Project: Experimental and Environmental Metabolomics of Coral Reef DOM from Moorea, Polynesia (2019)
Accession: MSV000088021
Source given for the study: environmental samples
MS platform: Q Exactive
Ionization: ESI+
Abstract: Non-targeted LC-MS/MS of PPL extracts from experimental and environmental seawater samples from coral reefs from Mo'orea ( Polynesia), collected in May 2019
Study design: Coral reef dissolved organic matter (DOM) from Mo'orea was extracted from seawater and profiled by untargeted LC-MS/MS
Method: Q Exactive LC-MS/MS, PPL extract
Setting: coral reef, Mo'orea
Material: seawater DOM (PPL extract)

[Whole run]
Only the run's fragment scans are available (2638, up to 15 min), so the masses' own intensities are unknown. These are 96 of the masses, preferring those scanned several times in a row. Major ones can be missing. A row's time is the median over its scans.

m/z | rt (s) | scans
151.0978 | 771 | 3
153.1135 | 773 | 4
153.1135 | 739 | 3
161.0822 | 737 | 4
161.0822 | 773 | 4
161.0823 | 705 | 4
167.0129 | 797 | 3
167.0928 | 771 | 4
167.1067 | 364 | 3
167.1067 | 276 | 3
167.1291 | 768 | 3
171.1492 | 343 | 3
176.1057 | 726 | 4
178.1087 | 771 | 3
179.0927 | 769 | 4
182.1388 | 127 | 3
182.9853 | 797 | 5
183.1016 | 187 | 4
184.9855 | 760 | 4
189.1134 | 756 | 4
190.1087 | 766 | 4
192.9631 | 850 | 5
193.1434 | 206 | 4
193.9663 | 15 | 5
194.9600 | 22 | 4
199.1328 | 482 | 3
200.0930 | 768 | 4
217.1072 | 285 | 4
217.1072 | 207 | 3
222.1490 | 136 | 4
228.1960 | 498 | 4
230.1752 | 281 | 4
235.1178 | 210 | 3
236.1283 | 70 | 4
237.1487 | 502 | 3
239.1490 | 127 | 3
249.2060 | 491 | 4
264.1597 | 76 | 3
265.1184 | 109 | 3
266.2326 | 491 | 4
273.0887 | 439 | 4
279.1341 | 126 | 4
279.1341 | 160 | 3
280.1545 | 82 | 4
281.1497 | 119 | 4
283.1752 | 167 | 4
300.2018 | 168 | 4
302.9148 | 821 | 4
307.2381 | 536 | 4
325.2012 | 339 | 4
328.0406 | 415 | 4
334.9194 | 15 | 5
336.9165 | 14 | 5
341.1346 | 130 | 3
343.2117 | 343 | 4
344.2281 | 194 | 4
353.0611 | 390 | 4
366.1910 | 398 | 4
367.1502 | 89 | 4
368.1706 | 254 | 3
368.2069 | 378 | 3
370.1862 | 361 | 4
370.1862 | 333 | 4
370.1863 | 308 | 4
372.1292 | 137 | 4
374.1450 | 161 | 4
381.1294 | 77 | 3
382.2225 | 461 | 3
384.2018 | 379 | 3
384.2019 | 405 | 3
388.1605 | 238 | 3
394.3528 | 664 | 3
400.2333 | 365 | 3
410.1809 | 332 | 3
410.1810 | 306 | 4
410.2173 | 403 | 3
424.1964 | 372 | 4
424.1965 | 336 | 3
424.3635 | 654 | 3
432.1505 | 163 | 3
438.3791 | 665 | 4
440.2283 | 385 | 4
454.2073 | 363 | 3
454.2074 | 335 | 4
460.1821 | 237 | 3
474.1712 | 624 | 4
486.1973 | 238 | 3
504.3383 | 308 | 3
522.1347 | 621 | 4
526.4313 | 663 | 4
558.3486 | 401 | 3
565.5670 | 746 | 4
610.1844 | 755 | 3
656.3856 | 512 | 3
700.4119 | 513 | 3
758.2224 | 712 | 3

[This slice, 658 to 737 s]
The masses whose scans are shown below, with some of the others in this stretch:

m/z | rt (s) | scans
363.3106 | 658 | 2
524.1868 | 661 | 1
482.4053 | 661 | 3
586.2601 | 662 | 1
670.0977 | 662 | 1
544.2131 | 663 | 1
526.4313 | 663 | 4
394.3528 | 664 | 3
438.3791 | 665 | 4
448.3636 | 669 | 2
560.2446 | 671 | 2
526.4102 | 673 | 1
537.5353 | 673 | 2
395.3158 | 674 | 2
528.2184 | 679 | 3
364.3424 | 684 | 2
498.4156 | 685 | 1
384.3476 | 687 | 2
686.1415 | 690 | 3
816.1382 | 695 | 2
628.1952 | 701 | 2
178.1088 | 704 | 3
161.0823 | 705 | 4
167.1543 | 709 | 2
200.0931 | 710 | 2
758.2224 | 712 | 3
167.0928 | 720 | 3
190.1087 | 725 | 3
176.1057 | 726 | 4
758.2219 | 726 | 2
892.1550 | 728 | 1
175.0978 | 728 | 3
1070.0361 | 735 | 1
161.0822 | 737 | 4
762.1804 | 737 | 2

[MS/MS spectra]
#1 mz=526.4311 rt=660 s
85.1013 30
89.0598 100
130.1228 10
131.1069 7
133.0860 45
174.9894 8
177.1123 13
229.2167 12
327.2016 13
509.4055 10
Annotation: Ion C27H60NO8+, likely [M+NH4]+ of C27H56O8; structure open. Likely class: Organooxygen compounds.
Structure candidates for C27H56O8 [M+NH4]+, most likely first:
  19% CCCCCCCCCCCCCOCCOCCOCCOCCOCCOCCOCCO
  10% CCCCCCCCCCCC(C)OCCOCCOCCOCCOCCOCCOCCO (in silico)
  71% something else
Peaks:
  m/z 509.4055 C27H57O8+ loss of NH3
  m/z 327.2016 C14H31O8+ loss of C13H29N
  m/z 229.2167 C14H29O2+
  m/z 131.1069 C7H15O2+
  m/z 85.1013 C6H13+

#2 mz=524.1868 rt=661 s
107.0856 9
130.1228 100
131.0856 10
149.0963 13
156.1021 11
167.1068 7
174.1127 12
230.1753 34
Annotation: Low-mass fragments fit 174.1127 C8H16NO3+, 167.1068 C10H15O2+, 156.1021 C8H14NO2+, 149.0963 C10H13O+, 131.0856 C10H11+, 130.1228 C7H16NO+, 107.0856 C8H11+. Formula candidates: C35H26NO4+ 0.09.

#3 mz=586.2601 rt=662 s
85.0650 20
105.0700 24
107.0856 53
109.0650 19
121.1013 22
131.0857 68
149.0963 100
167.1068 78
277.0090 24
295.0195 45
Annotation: Low-mass fragments fit 167.1068 C10H15O2+, 149.0963 C10H13O+, 131.0857 C10H11+, 121.1013 C9H13+, 109.0650 C7H9O+, 107.0856 C8H11+, 105.0700 C8H9+, 85.0650 C5H9O+.

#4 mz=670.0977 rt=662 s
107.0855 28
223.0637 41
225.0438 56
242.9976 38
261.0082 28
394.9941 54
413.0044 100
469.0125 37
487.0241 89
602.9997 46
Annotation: Low-mass fragments fit 107.0855 C8H11+.

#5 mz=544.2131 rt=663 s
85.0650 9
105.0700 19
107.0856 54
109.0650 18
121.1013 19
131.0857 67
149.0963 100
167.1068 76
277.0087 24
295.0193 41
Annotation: Low-mass fragments fit 167.1068 C10H15O2+, 149.0963 C10H13O+, 131.0857 C10H11+, 121.1013 C9H13+, 109.0650 C7H9O+, 107.0856 C8H11+, 105.0700 C8H9+, 85.0650 C5H9O+. Formula candidates: C25H39NO8PS+ 0.11.

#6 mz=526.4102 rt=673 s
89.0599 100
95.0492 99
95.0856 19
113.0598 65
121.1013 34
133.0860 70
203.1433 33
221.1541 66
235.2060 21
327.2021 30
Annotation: Ion C30H56NO6+, likely [M+NH4]+ of C30H52O6; structure open.
Peaks:
  m/z 235.2060 C16H27O+
  m/z 221.1541 C14H21O2+
  m/z 203.1433 C14H19O+
  m/z 121.1013 C9H13+
  m/z 113.0598 C6H9O2+
  m/z 95.0856 C7H11+
  m/z 95.0492 C6H7O+

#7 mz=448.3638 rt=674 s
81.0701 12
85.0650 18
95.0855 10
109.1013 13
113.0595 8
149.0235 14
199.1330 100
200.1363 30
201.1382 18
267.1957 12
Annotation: Ion C24H50NO6+, likely [M+NH4]+ of C24H46O6; structure open. A better scan would help confirm this.
Peaks:
  m/z 199.1330 C11H19O3+
  m/z 113.0595 C6H9O2+
  m/z 109.1013 C8H13+
  m/z 95.0855 C7H11+
  m/z 85.0650 C5H9O+
  m/z 81.0701 C6H9+

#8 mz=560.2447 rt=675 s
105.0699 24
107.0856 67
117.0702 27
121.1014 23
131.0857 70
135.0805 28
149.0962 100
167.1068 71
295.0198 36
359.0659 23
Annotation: Low-mass fragments fit 167.1068 C10H15O2+, 149.0962 C10H13O+, 135.0805 C9H11O+, 131.0857 C10H11+, 121.1014 C9H13+, 117.0702 C9H9+, 107.0856 C8H11+, 105.0699 C8H9+. Formula candidates: C24H38N3O12+ 0.40.

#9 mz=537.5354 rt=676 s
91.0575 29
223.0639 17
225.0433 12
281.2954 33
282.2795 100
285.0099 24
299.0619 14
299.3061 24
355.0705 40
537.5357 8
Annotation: [M+H]+ of C34H68N2O2; a weak lead is N-[2-(hexadecanoylamino)ethyl]hexadecanamide, CCCCCCCCCCCCCCCC(=O)NCCNC(=O)CCCCCCCCCCCCCCC or something close to it. Likely class: Fatty Acyls.
Peaks:
  m/z 537.5357 precursor
  m/z 299.3061 C18H39N2O+
  m/z 282.2795 C18H36NO+
  m/z 281.2954 C18H37N2+

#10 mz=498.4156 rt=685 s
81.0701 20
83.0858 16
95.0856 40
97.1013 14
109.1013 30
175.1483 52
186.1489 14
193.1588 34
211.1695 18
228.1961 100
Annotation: Tentative composition C29H56NO5+. A better scan would help confirm this.
Peaks:
  m/z 228.1961 C13H26NO2+
  m/z 211.1695 C13H23O2+
  m/z 193.1588 C13H21O+
  m/z 186.1489 C10H20NO2+
  m/z 175.1483 C13H19+
  m/z 109.1013 C8H13+
  m/z 97.1013 C7H13+
  m/z 95.0856 C7H11+
  m/z 83.0858 C6H11+
  m/z 81.0701 C6H9+

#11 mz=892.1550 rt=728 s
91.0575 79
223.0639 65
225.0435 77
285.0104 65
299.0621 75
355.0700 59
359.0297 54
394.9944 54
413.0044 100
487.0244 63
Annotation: Likely siloxane background ion.

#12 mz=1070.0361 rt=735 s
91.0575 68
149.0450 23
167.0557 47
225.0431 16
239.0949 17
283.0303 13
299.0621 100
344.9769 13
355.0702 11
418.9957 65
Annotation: Likely siloxane background ion.

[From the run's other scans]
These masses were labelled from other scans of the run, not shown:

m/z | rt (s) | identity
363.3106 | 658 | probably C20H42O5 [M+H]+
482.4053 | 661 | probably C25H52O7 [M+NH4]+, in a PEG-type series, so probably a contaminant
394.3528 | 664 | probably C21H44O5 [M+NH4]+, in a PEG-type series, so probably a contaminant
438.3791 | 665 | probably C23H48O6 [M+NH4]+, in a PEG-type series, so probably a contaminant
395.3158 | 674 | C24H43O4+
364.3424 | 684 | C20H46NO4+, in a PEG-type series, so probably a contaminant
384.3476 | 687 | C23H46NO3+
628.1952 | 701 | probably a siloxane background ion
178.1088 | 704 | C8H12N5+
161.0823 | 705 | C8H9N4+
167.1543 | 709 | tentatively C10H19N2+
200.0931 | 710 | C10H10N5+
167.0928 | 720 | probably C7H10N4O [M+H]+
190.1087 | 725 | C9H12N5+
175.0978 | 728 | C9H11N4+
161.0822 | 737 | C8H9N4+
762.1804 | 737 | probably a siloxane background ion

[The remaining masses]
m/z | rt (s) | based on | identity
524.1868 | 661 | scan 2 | unassigned
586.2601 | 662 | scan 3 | unassigned
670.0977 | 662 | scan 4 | unassigned
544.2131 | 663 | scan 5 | unassigned
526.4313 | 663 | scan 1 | probably C27H56O8 [M+NH4]+, in a PEG-type series, so probably a contaminant
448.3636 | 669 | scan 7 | probably C24H46O6 [M+NH4]+
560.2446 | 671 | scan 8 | unassigned
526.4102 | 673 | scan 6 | probably C30H52O6 [M+NH4]+
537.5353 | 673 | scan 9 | tentatively N-[2-(hexadecanoylamino)ethyl]hexadecanamide or an isomer, C34H68N2O2 [M+H]+, usually a lab contaminant
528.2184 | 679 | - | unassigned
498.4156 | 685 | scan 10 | tentatively C29H56NO5+
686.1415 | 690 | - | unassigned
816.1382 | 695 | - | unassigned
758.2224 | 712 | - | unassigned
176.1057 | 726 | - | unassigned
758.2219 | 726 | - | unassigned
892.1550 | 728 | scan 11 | probably a siloxane background ion
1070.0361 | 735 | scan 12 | probably a siloxane background ion